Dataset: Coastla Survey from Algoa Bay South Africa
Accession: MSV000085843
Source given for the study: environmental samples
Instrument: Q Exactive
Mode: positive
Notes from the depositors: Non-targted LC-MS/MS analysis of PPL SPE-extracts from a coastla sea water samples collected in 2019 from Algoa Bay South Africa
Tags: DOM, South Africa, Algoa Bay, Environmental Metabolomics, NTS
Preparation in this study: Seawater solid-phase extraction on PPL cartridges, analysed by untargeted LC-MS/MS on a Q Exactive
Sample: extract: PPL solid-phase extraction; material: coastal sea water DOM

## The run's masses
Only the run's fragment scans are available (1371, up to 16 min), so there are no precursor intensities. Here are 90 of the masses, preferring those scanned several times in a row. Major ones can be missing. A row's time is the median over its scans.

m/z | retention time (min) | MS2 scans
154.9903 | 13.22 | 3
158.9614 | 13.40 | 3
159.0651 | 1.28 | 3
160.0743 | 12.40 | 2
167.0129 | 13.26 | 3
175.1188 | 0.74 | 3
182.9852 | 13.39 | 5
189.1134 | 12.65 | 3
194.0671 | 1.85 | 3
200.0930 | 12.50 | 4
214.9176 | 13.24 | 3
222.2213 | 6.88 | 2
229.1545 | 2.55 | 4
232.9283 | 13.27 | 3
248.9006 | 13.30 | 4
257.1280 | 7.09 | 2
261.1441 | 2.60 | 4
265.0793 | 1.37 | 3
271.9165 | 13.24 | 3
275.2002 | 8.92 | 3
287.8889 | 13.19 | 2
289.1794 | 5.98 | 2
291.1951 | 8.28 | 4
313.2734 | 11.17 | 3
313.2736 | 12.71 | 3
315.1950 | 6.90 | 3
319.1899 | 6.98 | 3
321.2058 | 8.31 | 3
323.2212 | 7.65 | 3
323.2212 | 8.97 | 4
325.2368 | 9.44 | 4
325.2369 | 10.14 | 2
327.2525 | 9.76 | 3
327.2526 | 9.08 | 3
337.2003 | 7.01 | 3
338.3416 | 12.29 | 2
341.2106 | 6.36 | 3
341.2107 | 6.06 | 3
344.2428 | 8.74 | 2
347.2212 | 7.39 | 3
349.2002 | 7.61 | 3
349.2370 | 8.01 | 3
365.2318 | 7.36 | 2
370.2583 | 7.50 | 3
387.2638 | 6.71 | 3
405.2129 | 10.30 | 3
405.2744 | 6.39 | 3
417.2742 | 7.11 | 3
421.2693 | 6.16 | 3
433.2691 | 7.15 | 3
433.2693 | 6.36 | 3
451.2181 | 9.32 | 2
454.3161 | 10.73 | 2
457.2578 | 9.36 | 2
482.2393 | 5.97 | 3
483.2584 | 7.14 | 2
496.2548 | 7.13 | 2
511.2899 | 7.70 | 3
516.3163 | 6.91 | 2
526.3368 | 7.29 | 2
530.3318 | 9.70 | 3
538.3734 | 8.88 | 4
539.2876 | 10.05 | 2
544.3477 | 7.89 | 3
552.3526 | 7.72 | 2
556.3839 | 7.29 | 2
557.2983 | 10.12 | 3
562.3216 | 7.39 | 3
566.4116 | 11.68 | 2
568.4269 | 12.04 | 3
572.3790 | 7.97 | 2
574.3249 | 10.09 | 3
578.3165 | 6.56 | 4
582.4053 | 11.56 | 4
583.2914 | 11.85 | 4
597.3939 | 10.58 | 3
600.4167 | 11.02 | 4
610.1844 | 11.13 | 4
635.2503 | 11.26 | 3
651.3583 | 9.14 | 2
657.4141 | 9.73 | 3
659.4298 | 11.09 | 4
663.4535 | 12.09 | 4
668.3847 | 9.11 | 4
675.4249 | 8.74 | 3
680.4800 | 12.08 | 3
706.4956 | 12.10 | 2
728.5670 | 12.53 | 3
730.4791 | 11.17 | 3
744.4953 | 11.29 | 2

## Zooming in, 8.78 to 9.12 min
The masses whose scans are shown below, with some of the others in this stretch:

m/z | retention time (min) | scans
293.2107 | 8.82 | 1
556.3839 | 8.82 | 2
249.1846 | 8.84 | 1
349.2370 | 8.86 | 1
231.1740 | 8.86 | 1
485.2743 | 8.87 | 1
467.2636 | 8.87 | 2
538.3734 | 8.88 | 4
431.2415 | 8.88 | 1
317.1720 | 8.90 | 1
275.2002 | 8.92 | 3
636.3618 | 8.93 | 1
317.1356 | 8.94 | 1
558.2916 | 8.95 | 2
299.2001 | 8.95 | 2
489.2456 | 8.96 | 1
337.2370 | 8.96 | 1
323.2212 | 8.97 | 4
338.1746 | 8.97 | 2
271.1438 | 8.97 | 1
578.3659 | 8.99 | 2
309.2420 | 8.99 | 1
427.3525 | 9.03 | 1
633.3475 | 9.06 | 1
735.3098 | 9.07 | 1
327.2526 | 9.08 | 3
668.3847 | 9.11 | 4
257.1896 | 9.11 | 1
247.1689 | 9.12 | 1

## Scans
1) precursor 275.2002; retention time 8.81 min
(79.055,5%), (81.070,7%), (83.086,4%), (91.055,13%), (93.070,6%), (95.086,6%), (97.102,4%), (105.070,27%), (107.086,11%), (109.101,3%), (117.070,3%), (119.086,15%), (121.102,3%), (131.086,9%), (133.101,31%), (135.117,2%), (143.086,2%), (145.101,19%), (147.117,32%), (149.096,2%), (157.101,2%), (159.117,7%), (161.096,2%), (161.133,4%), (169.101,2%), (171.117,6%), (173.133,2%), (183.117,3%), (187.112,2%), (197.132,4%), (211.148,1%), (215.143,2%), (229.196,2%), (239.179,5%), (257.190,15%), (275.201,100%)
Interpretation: Ion formula C18H27O2+; adduct and structure open.
Peak formulas, by exact mass:
- m/z 275.201 precursor
- m/z 257.190 C18H25O+ loss of H2O
- m/z 239.179 C18H23+ loss of 2 H2O
- m/z 229.196 C17H25+ loss of CH2O2
- m/z 215.143 C15H19O+ loss of C3H8O
- m/z 211.148 C16H19+
- m/z 197.132 C15H17+
- m/z 187.112 C13H15O+ loss of C5H12O
- m/z 173.133 C13H17+ loss of C5H10O2
- m/z 171.117 C13H15+ loss of C5H12O2
- m/z 161.133 C12H17+ loss of C6H10O2
- m/z 161.096 C11H13O+ loss of C7H14O
- m/z 159.117 C12H15+ loss of C6H12O2
- m/z 157.101 C12H13+ loss of C6H14O2
- m/z 149.096 C10H13O+ loss of C8H14O
- m/z 147.117 C11H15+ loss of C7H12O2
- m/z 145.101 C11H13+ loss of C7H14O2
- m/z 143.086 C11H11+ loss of C7H16O2
- m/z 135.117 C10H15+ loss of C8H12O2
- m/z 131.086 C10H11+ loss of C8H16O2
- m/z 119.086 C9H11+ loss of C9H16O2
- m/z 117.070 C9H9+ loss of C9H18O2
- m/z 109.101 C8H13+ loss of C10H14O2
- m/z 107.086 C8H11+ loss of C10H16O2
- m/z 105.070 C8H9+ loss of C10H18O2
- m/z 97.102 C7H13+ loss of C11H14O2
- m/z 95.086 C7H11+ loss of C11H16O2
- m/z 93.070 C7H9+ loss of C11H18O2
- m/z 91.055 C7H7+ loss of C11H20O2
- m/z 83.086 C6H11+ loss of C12H16O2
- m/z 81.070 C6H9+ loss of C12H18O2
- m/z 79.055 C6H7+ loss of C12H20O2

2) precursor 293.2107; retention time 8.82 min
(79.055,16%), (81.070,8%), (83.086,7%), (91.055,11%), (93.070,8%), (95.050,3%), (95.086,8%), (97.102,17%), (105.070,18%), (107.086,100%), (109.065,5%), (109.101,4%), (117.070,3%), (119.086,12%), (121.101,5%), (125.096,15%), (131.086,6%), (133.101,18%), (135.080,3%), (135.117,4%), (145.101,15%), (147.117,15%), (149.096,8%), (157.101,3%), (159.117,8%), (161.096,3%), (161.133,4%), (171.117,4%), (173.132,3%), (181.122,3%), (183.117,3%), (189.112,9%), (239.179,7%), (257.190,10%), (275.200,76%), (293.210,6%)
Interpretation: Ion formula C18H29O3+; adduct and structure open. Likely class: Fatty Acyls.
Peak formulas, by exact mass:
- m/z 293.210 precursor
- m/z 275.200 C18H27O2+ loss of H2O
- m/z 257.190 C18H25O+ loss of 2 H2O
- m/z 239.179 C18H23+ loss of 3 H2O
- m/z 161.133 C12H17+ loss of C6H12O3
- m/z 159.117 C12H15+ loss of C6H14O3
- m/z 149.096 C10H13O+ loss of C8H16O2
- m/z 147.117 C11H15+ loss of C7H14O3
- m/z 145.101 C11H13+ loss of C7H16O3
- m/z 135.117 C10H15+ loss of C8H14O3
- m/z 131.086 C10H11+ loss of C8H18O3
- m/z 125.096 C8H13O+ loss of C10H16O2
- m/z 119.086 C9H11+ loss of C9H18O3
- m/z 109.101 C8H13+ loss of C10H16O3
- m/z 109.065 C7H9O+ loss of C11H20O2
- m/z 107.086 C8H11+ loss of C10H18O3
- m/z 105.070 C8H9+ loss of C10H20O3
- m/z 97.102 C7H13+ loss of C11H16O3
- m/z 95.086 C7H11+ loss of C11H18O3
- m/z 93.070 C7H9+
- m/z 91.055 C7H7+
- m/z 83.086 C6H11+
- m/z 81.070 C6H9+
- m/z 79.055 C6H7+

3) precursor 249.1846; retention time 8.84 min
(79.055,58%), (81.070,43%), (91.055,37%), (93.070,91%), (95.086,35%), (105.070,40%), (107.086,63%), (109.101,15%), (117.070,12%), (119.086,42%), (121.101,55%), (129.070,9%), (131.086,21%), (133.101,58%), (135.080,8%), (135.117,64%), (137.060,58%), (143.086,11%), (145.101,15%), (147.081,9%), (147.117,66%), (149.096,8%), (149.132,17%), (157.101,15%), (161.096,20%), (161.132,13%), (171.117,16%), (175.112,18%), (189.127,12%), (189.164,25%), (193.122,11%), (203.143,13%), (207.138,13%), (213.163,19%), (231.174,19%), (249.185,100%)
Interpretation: Ion formula C16H25O2+; adduct and structure open.
Peak formulas, by exact mass:
- m/z 249.185 precursor
- m/z 231.174 C16H23O+ loss of H2O
- m/z 213.163 C16H21+ loss of 2 H2O
- m/z 207.138 C13H19O2+ loss of C3H6
- m/z 203.143 C14H19O+ loss of C2H6O
- m/z 193.122 C12H17O2+ loss of C4H8
- m/z 189.164 C14H21+ loss of C2H4O2
- m/z 189.127 C13H17O+ loss of C3H8O
- m/z 175.112 C12H15O+ loss of C4H10O
- m/z 171.117 C13H15+
- m/z 161.132 C12H17+ loss of C4H8O2
- m/z 161.096 C11H13O+ loss of C5H12O
- m/z 149.132 C11H17+ loss of C5H8O2
- m/z 149.096 C10H13O+ loss of C6H12O
- m/z 147.117 C11H15+ loss of C5H10O2
- m/z 147.081 C10H11O+ loss of C6H14O
- m/z 145.101 C11H13+ loss of C5H12O2
- m/z 137.060 C8H9O2+ loss of C8H16
- m/z 135.117 C10H15+ loss of C6H10O2
- m/z 135.080 C9H11O+ loss of C7H14O
- m/z 131.086 C10H11+ loss of C6H14O2
- m/z 129.070 C10H9+
- m/z 119.086 C9H11+ loss of C7H14O2
- m/z 117.070 C9H9+ loss of C7H16O2
- m/z 109.101 C8H13+ loss of C8H12O2
- m/z 107.086 C8H11+ loss of C8H14O2
- m/z 105.070 C8H9+ loss of C8H16O2
- m/z 95.086 C7H11+ loss of C9H14O2
- m/z 93.070 C7H9+ loss of C9H16O2
- m/z 91.055 C7H7+ loss of C9H18O2
- m/z 81.070 C6H9+ loss of C10H16O2
- m/z 79.055 C6H7+ loss of C10H18O2

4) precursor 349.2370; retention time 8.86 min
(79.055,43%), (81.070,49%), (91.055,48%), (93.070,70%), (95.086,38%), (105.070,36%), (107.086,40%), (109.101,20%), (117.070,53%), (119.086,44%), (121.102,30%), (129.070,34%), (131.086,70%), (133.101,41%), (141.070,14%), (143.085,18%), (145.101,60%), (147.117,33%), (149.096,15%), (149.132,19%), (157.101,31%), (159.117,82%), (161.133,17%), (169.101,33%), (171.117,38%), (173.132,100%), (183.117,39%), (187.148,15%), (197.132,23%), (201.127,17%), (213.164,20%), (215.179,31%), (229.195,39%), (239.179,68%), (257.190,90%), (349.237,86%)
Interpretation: Ion formula C21H33O4+; adduct and structure open.
Peak formulas, by exact mass:
- m/z 349.237 precursor
- m/z 257.190 C18H25O+ loss of C3H8O3
- m/z 239.179 C18H23+
- m/z 229.195 C17H25+ loss of C4H8O4
- m/z 215.179 C16H23+ loss of C5H10O4
- m/z 213.164 C16H21+ loss of C5H12O4
- m/z 201.127 C14H17O+ loss of C7H16O3
- m/z 187.148 C14H19+ loss of C7H14O4
- m/z 183.117 C14H15+
- m/z 173.132 C13H17+ loss of C8H16O4
- m/z 171.117 C13H15+ loss of C8H18O4
- m/z 169.101 C13H13+
- m/z 161.133 C12H17+ loss of C9H16O4
- m/z 159.117 C12H15+ loss of C9H18O4
- m/z 157.101 C12H13+ loss of C9H20O4
- m/z 149.132 C11H17+
- m/z 149.096 C10H13O+
- m/z 147.117 C11H15+
- m/z 145.101 C11H13+
- m/z 143.085 C11H11+
- m/z 141.070 C11H9+
- m/z 131.086 C10H11+
- m/z 129.070 C10H9+
- m/z 119.086 C9H11+
- m/z 117.070 C9H9+
- m/z 109.101 C8H13+
- m/z 107.086 C8H11+
- m/z 105.070 C8H9+
- m/z 95.086 C7H11+
- m/z 93.070 C7H9+
- m/z 91.055 C7H7+
- m/z 81.070 C6H9+
- m/z 79.055 C6H7+

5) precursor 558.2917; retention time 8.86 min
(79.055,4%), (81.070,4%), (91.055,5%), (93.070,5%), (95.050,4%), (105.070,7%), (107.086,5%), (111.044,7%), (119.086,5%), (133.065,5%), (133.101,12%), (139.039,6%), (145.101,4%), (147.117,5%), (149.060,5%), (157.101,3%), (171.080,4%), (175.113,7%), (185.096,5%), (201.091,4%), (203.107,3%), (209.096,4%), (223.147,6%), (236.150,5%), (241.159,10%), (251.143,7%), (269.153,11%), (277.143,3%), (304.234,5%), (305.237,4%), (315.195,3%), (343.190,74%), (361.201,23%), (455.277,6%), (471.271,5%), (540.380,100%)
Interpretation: Small ions: 139.039 C7H7O3+, 133.065 C9H9O+, 119.086 C9H11+, 111.044 C6H7O2+, 107.086 C8H11+, 105.070 C8H9+, 91.055 C7H7+.

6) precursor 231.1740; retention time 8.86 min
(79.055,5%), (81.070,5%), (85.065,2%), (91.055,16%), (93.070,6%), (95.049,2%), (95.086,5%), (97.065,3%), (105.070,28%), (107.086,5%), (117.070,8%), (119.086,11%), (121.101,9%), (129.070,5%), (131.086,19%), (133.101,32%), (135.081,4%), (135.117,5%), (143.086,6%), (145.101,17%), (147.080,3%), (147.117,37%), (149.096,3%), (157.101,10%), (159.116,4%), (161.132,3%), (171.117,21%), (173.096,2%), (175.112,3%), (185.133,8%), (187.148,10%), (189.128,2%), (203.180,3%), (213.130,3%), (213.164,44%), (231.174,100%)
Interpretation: Ion formula C16H23O+; adduct and structure open.
Peak formulas, by exact mass:
- m/z 231.174 precursor
- m/z 213.164 C16H21+ loss of H2O
- m/z 203.180 C15H23+ loss of CO
- m/z 189.128 C13H17O+ loss of C3H6
- m/z 187.148 C14H19+ loss of C2H4O
- m/z 185.133 C14H17+ loss of C2H6O
- m/z 175.112 C12H15O+ loss of C4H8
- m/z 173.096 C12H13O+ loss of C4H10
- m/z 171.117 C13H15+ loss of C3H8O
- m/z 161.132 C12H17+ loss of C4H6O
- m/z 159.116 C12H15+ loss of C4H8O
- m/z 157.101 C12H13+ loss of C4H10O
- m/z 149.096 C10H13O+ loss of C6H10
- m/z 147.117 C11H15+ loss of C5H8O
- m/z 147.080 C10H11O+ loss of C6H12
- m/z 145.101 C11H13+ loss of C5H10O
- m/z 143.086 C11H11+ loss of C5H12O
- m/z 135.117 C10H15+ loss of C6H8O
- m/z 135.081 C9H11O+ loss of C7H12
- m/z 131.086 C10H11+ loss of C6H12O
- m/z 129.070 C10H9+ loss of C6H14O
- m/z 119.086 C9H11+ loss of C7H12O
- m/z 117.070 C9H9+ loss of C7H14O
- m/z 107.086 C8H11+ loss of C8H12O
- m/z 105.070 C8H9+ loss of C8H14O
- m/z 97.065 C6H9O+ loss of C10H14
- m/z 95.086 C7H11+ loss of C9H12O
- m/z 95.049 C6H7O+ loss of C10H16
- m/z 93.070 C7H9+ loss of C9H14O
- m/z 91.055 C7H7+ loss of C9H16O
- m/z 85.065 C5H9O+ loss of C11H14
- m/z 81.070 C6H9+ loss of C10H14O
- m/z 79.055 C6H7+ loss of C10H16O

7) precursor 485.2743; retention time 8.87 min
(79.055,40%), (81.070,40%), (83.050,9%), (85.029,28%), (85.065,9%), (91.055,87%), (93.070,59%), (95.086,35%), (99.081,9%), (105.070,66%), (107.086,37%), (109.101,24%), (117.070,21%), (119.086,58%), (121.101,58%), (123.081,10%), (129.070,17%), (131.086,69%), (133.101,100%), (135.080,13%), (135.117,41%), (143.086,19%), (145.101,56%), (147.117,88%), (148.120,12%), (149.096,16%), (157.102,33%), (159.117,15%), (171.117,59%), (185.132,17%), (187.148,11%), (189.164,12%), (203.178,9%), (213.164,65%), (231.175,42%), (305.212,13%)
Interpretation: A weak lead: MGMG 16:4, C25H40O9, [M+H]+.
Peak formulas, by exact mass:
- m/z 305.212 C19H29O3+ loss of C6H12O6
- m/z 231.175 C16H23O+
- m/z 213.164 C16H21+
- m/z 189.164 C14H21+
- m/z 187.148 C14H19+
- m/z 185.132 C14H17+
- m/z 171.117 C13H15+
- m/z 159.117 C12H15+
- m/z 157.102 C12H13+
- m/z 149.096 C10H13O+
- m/z 147.117 C11H15+
- m/z 145.101 C11H13+
- m/z 143.086 C11H11+
- m/z 135.117 C10H15+
- m/z 135.080 C9H11O+
- m/z 131.086 C10H11+
- m/z 129.070 C10H9+
- m/z 123.081 C8H11O+
- m/z 119.086 C9H11+
- m/z 117.070 C9H9+
- m/z 109.101 C8H13+
- m/z 107.086 C8H11+
- m/z 105.070 C8H9+
- m/z 99.081 C6H11O+
- m/z 95.086 C7H11+
- m/z 93.070 C7H9+
- m/z 91.055 C7H7+
- m/z 85.065 C5H9O+
- m/z 85.029 C4H5O2+
- m/z 83.050 C5H7O+
- m/z 81.070 C6H9+
- m/z 79.055 C6H7+

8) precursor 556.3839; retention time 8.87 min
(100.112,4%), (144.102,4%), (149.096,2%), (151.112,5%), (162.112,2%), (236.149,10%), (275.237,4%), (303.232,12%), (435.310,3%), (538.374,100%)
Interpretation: Tentative composition C30H54NO8+.
Peak formulas, by exact mass:
- m/z 538.374 C30H52NO7+ loss of H2O
- m/z 303.232 C20H31O2+
- m/z 236.149 C10H22NO5+
- m/z 151.112 C10H15O+
- m/z 100.112 C6H14N+

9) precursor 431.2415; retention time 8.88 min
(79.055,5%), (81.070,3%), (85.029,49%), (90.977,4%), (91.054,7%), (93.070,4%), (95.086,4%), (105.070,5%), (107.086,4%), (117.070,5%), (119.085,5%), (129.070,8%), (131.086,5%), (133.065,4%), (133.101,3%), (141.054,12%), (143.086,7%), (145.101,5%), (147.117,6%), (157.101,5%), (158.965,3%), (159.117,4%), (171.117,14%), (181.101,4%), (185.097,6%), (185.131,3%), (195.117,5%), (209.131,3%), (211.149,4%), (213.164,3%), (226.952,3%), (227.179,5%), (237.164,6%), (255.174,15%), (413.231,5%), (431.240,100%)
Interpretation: Small ions: 171.117 C13H15+, 159.117 C12H15+, 157.101 C12H13+, 147.117 C11H15+, 145.101 C11H13+, 143.086 C11H11+, 141.054 C7H9O3+, 131.086 C10H11+, 129.070 C10H9+, 119.085 C9H11+, 117.070 C9H9+, 107.086 C8H11+, 105.070 C8H9+, 95.086 C7H11+, 93.070 C7H9+, 91.054 C7H7+, 85.029 C4H5O2+, 81.070 C6H9+, 79.055 C6H7+.

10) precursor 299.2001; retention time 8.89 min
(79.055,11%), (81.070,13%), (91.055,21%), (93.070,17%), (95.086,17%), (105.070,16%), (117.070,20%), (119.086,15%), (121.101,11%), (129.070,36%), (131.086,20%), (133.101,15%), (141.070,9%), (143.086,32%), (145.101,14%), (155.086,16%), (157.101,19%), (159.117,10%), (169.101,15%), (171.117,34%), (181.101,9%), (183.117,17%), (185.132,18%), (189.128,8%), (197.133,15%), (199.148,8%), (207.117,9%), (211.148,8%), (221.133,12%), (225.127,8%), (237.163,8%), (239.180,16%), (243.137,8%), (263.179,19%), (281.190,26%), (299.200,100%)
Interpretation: Ion formula C20H27O2+; adduct and structure open.
Peak formulas, by exact mass:
- m/z 299.200 precursor
- m/z 281.190 C20H25O+ loss of H2O
- m/z 263.179 C20H23+ loss of 2 H2O
- m/z 239.180 C18H23+ loss of C2H4O2
- m/z 237.163 C18H21+ loss of C2H6O2
- m/z 225.127 C16H17O+ loss of C4H10O
- m/z 221.133 C17H17+
- m/z 211.148 C16H19+ loss of C4H8O2
- m/z 199.148 C15H19+ loss of C5H8O2
- m/z 197.133 C15H17+ loss of C5H10O2
- m/z 189.128 C13H17O+ loss of C7H10O
- m/z 185.132 C14H17+ loss of C6H10O2
- m/z 183.117 C14H15+ loss of C6H12O2
- m/z 181.101 C14H13+ loss of C6H14O2
- m/z 171.117 C13H15+ loss of C7H12O2
- m/z 169.101 C13H13+ loss of C7H14O2
- m/z 159.117 C12H15+ loss of C8H12O2
- m/z 157.101 C12H13+ loss of C8H14O2
- m/z 155.086 C12H11+ loss of C8H16O2
- m/z 145.101 C11H13+ loss of C9H14O2
- m/z 143.086 C11H11+ loss of C9H16O2
- m/z 141.070 C11H9+ loss of C9H18O2
- m/z 131.086 C10H11+ loss of C10H16O2
- m/z 129.070 C10H9+ loss of C10H18O2
- m/z 119.086 C9H11+ loss of C11H16O2
- m/z 117.070 C9H9+ loss of C11H18O2
- m/z 105.070 C8H9+ loss of C12H18O2
- m/z 95.086 C7H11+
- m/z 93.070 C7H9+
- m/z 91.055 C7H7+
- m/z 81.070 C6H9+
- m/z 79.055 C6H7+

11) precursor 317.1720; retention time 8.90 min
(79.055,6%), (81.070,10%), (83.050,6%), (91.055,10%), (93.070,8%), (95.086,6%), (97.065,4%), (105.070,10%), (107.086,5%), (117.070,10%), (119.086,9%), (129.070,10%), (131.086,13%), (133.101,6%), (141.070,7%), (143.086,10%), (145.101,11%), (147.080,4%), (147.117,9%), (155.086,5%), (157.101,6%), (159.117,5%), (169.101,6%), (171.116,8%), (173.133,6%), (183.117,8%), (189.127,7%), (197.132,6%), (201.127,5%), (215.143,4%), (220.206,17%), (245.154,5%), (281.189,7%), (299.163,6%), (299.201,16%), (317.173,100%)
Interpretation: Ion formula C17H26NaO4+; adduct and structure open. This ion alone may not settle the call.
Peak formulas, by exact mass:
- m/z 317.173 precursor
- m/z 299.163 C17H24NaO3+ loss of H2O
- m/z 245.154 C16H21O2+
- m/z 215.143 C15H19O+
- m/z 201.127 C14H17O+
- m/z 197.132 C15H17+
- m/z 189.127 C13H17O+ loss of C4H9NaO3
- m/z 183.117 C14H15+
- m/z 173.133 C13H17+ loss of C4H9NaO4
- m/z 171.116 C13H15+
- m/z 169.101 C13H13+
- m/z 159.117 C12H15+ loss of C5H11NaO4
- m/z 157.101 C12H13+
- m/z 155.086 C12H11+
- m/z 147.117 C11H15+ loss of C6H11NaO4
- m/z 147.080 C10H11O+ loss of C7H15NaO3
- m/z 145.101 C11H13+ loss of C6H13NaO4
- m/z 143.086 C11H11+
- m/z 141.070 C11H9+
- m/z 131.086 C10H11+ loss of C7H15NaO4
- m/z 129.070 C10H9+
- m/z 119.086 C9H11+ loss of C8H15NaO4
- m/z 117.070 C9H9+
- m/z 107.086 C8H11+
- m/z 105.070 C8H9+
- m/z 97.065 C6H9O+
- m/z 95.086 C7H11+
- m/z 93.070 C7H9+
- m/z 91.055 C7H7+
- m/z 83.050 C5H7O+
- m/z 81.070 C6H9+
- m/z 79.055 C6H7+

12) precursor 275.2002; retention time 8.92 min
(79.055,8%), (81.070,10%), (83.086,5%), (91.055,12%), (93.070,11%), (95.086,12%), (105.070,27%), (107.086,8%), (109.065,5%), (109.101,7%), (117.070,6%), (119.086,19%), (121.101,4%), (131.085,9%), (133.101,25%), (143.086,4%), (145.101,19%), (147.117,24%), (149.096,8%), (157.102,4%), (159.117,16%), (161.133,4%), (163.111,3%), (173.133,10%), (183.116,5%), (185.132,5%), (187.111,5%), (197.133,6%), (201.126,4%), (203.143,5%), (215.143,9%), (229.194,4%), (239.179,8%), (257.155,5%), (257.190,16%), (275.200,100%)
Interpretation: Ion formula C18H27O2+; adduct and structure open.
Peak formulas, by exact mass:
- m/z 275.200 precursor
- m/z 257.190 C18H25O+ loss of H2O
- m/z 239.179 C18H23+ loss of 2 H2O
- m/z 215.143 C15H19O+ loss of C3H8O
- m/z 203.143 C14H19O+ loss of C4H8O
- m/z 197.133 C15H17+
- m/z 187.111 C13H15O+ loss of C5H12O
- m/z 185.132 C14H17+ loss of C4H10O2
- m/z 173.133 C13H17+ loss of C5H10O2
- m/z 163.111 C11H15O+ loss of C7H12O
- m/z 161.133 C12H17+ loss of C6H10O2
- m/z 159.117 C12H15+ loss of C6H12O2
- m/z 157.102 C12H13+ loss of C6H14O2
- m/z 149.096 C10H13O+ loss of C8H14O
- m/z 147.117 C11H15+ loss of C7H12O2
- m/z 145.101 C11H13+ loss of C7H14O2
- m/z 143.086 C11H11+ loss of C7H16O2
- m/z 131.085 C10H11+ loss of C8H16O2
- m/z 119.086 C9H11+ loss of C9H16O2
- m/z 117.070 C9H9+ loss of C9H18O2
- m/z 109.101 C8H13+ loss of C10H14O2
- m/z 109.065 C7H9O+ loss of C11H18O
- m/z 107.086 C8H11+ loss of C10H16O2
- m/z 105.070 C8H9+ loss of C10H18O2
- m/z 95.086 C7H11+ loss of C11H16O2
- m/z 93.070 C7H9+ loss of C11H18O2
- m/z 91.055 C7H7+ loss of C11H20O2
- m/z 83.086 C6H11+ loss of C12H16O2
- m/z 81.070 C6H9+ loss of C12H18O2
- m/z 79.055 C6H7+ loss of C12H20O2

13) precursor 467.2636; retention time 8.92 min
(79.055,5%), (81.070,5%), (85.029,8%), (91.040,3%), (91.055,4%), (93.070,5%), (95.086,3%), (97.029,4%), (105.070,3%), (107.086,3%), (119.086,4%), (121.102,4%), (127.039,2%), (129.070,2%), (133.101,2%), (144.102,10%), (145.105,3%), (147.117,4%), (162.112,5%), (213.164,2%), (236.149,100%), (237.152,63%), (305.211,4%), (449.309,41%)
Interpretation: Ion formula C25H39O8+; adduct and structure open. A better scan would help confirm this. Some main peaks are unassigned, so the spectrum may be mixed.

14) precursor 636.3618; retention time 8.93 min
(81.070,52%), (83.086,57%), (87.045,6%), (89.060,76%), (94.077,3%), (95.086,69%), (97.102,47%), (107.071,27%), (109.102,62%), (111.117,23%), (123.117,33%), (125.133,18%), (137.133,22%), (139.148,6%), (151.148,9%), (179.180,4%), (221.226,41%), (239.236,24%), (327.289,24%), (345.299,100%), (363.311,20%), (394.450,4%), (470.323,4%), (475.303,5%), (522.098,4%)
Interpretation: Small ions: 151.148 C11H19+, 139.148 C10H19+, 137.133 C10H17+, 125.133 C9H17+, 123.117 C9H15+, 111.117 C8H15+, 109.102 C8H13+, 107.071 C4H11O3+, 97.102 C7H13+, 95.086 C7H11+, 89.060 C4H9O2+, 83.086 C6H11+, 81.070 C6H9+. Commonly read as 89.060 (polyethylene glycol unit), though other structures fit.

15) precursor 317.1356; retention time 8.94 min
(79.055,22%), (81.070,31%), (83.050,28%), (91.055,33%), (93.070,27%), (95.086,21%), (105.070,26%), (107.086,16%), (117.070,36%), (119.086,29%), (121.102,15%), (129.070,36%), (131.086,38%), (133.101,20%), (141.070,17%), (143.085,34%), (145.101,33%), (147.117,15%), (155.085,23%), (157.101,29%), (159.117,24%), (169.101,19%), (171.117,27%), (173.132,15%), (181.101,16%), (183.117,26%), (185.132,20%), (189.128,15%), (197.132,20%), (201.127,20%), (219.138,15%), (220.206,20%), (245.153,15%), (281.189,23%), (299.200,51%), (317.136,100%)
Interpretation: Ion formula C16H22NaO5+; adduct and structure open. This ion alone may not settle the call.
Peak formulas, by exact mass:
- m/z 317.136 precursor
- m/z 219.138 C14H19O2+ loss of C2H3NaO3
- m/z 201.127 C14H17O+ loss of C2H5NaO4
- m/z 197.132 C15H17+
- m/z 189.128 C13H17O+ loss of C3H5NaO4
- m/z 185.132 C14H17+ loss of C2H5NaO5
- m/z 183.117 C14H15+
- m/z 181.101 C14H13+
- m/z 173.132 C13H17+ loss of C3H5NaO5
- m/z 171.117 C13H15+ loss of C3H7NaO5
- m/z 169.101 C13H13+
- m/z 159.117 C12H15+ loss of C4H7NaO5
- m/z 157.101 C12H13+ loss of C4H9NaO5
- m/z 155.085 C12H11+
- m/z 147.117 C11H15+ loss of C5H7NaO5
- m/z 145.101 C11H13+ loss of C5H9NaO5
- m/z 143.085 C11H11+ loss of C5H11NaO5
- m/z 141.070 C11H9+
- m/z 131.086 C10H11+ loss of C6H11NaO5
- m/z 129.070 C10H9+ loss of C6H13NaO5
- m/z 119.086 C9H11+ loss of C7H11NaO5
- m/z 117.070 C9H9+
- m/z 107.086 C8H11+
- m/z 105.070 C8H9+
- m/z 95.086 C7H11+
- m/z 93.070 C7H9+
- m/z 91.055 C7H7+
- m/z 83.050 C5H7O+
- m/z 81.070 C6H9+
- m/z 79.055 C6H7+

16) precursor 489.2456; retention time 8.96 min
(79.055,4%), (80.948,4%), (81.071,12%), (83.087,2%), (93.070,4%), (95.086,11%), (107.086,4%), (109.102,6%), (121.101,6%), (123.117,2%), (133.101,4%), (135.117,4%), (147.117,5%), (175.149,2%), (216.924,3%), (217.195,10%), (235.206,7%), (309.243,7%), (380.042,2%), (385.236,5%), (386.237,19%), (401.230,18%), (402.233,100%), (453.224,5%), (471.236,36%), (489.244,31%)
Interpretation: Tentative composition C25H38NaO8+.

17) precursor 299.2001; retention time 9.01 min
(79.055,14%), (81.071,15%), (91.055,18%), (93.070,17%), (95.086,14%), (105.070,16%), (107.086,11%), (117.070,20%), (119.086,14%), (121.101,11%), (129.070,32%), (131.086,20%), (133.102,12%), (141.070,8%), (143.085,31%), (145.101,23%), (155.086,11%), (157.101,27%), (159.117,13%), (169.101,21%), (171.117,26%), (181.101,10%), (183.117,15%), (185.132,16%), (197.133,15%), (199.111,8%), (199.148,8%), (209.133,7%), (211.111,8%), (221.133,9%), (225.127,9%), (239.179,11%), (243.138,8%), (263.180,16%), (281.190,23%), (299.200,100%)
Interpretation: Ion formula C20H27O2+; adduct and structure open.
Peak formulas, by exact mass:
- m/z 299.200 precursor
- m/z 281.190 C20H25O+ loss of H2O
- m/z 263.180 C20H23+ loss of 2 H2O
- m/z 243.138 C16H19O2+ loss of C4H8
- m/z 239.179 C18H23+ loss of C2H4O2
- m/z 225.127 C16H17O+ loss of C4H10O
- m/z 221.133 C17H17+
- m/z 211.111 C15H15O+ loss of C5H12O
- m/z 209.133 C16H17+ loss of C4H10O2
- m/z 199.148 C15H19+ loss of C5H8O2
- m/z 199.111 C14H15O+ loss of C6H12O
- m/z 197.133 C15H17+ loss of C5H10O2
- m/z 185.132 C14H17+ loss of C6H10O2
- m/z 183.117 C14H15+ loss of C6H12O2
- m/z 181.101 C14H13+ loss of C6H14O2
- m/z 171.117 C13H15+ loss of C7H12O2
- m/z 169.101 C13H13+ loss of C7H14O2
- m/z 159.117 C12H15+ loss of C8H12O2
- m/z 157.101 C12H13+ loss of C8H14O2
- m/z 155.086 C12H11+ loss of C8H16O2
- m/z 145.101 C11H13+ loss of C9H14O2
- m/z 143.085 C11H11+ loss of C9H16O2
- m/z 141.070 C11H9+ loss of C9H18O2
- m/z 131.086 C10H11+ loss of C10H16O2
- m/z 129.070 C10H9+ loss of C10H18O2
- m/z 119.086 C9H11+ loss of C11H16O2
- m/z 117.070 C9H9+ loss of C11H18O2
- m/z 107.086 C8H11+ loss of C12H16O2
- m/z 105.070 C8H9+ loss of C12H18O2
- m/z 95.086 C7H11+
- m/z 93.070 C7H9+
- m/z 91.055 C7H7+
- m/z 81.071 C6H9+
- m/z 79.055 C6H7+

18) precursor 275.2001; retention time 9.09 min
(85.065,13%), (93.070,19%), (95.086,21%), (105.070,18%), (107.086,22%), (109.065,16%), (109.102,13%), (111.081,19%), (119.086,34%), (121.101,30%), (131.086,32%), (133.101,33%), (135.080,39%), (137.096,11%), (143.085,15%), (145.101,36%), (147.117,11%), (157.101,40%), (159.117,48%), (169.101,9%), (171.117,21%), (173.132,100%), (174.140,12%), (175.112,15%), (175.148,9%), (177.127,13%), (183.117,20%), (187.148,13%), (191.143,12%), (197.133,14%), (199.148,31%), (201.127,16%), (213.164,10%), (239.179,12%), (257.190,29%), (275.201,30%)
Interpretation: Ion formula C18H27O2+; adduct and structure open.
Peak formulas, by exact mass:
- m/z 275.201 precursor
- m/z 257.190 C18H25O+ loss of H2O
- m/z 239.179 C18H23+ loss of 2 H2O
- m/z 213.164 C16H21+ loss of C2H6O2
- m/z 201.127 C14H17O+ loss of C4H10O
- m/z 199.148 C15H19+ loss of C3H8O2
- m/z 197.133 C15H17+
- m/z 191.143 C13H19O+ loss of C5H8O
- m/z 187.148 C14H19+ loss of C4H8O2
- m/z 177.127 C12H17O+ loss of C6H10O
- m/z 175.148 C13H19+ loss of C5H8O2
- m/z 175.112 C12H15O+ loss of C6H12O
- m/z 174.140 C13H18+•
- m/z 173.132 C13H17+ loss of C5H10O2
- m/z 171.117 C13H15+ loss of C5H12O2
- m/z 159.117 C12H15+ loss of C6H12O2
- m/z 157.101 C12H13+ loss of C6H14O2
- m/z 147.117 C11H15+ loss of C7H12O2
- m/z 145.101 C11H13+ loss of C7H14O2
- m/z 143.085 C11H11+ loss of C7H16O2
- m/z 137.096 C9H13O+ loss of C9H14O
- m/z 135.080 C9H11O+ loss of C9H16O
- m/z 131.086 C10H11+ loss of C8H16O2
- m/z 119.086 C9H11+ loss of C9H16O2
- m/z 111.081 C7H11O+ loss of C11H16O
- m/z 109.102 C8H13+ loss of C10H14O2
- m/z 109.065 C7H9O+ loss of C11H18O
- m/z 107.086 C8H11+ loss of C10H16O2
- m/z 105.070 C8H9+ loss of C10H18O2
- m/z 95.086 C7H11+ loss of C11H16O2
- m/z 93.070 C7H9+ loss of C11H18O2
- m/z 85.065 C5H9O+ loss of C13H18O

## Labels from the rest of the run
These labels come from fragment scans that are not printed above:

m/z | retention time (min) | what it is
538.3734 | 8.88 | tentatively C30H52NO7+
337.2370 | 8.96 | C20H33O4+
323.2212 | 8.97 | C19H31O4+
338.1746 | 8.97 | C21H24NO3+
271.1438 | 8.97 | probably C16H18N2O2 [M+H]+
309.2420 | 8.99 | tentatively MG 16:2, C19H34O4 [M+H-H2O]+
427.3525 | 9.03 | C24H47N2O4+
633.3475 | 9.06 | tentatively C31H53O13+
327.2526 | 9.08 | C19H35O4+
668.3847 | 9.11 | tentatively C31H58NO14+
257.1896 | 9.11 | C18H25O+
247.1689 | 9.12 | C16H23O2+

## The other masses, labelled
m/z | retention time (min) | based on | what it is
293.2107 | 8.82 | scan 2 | C18H29O3+
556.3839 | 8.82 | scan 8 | tentatively C30H54NO8+
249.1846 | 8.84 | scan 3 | C16H25O2+
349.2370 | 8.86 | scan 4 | C21H33O4+
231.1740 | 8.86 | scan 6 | C16H23O+
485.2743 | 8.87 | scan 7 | tentatively MGMG 16:4, C25H40O9 [M+H]+
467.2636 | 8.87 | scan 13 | probably C25H39O8+ (the spectrum may be mixed)
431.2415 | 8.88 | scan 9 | unlabelled
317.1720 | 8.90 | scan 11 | probably C17H26NaO4+
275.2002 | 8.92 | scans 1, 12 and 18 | C18H27O2+
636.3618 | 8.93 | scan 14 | unlabelled
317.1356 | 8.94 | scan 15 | probably C16H22NaO5+
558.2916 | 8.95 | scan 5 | unlabelled
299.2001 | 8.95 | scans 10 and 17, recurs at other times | C20H27O2+ (perhaps background, or a peak's tail)
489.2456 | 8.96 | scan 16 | tentatively C25H38NaO8+
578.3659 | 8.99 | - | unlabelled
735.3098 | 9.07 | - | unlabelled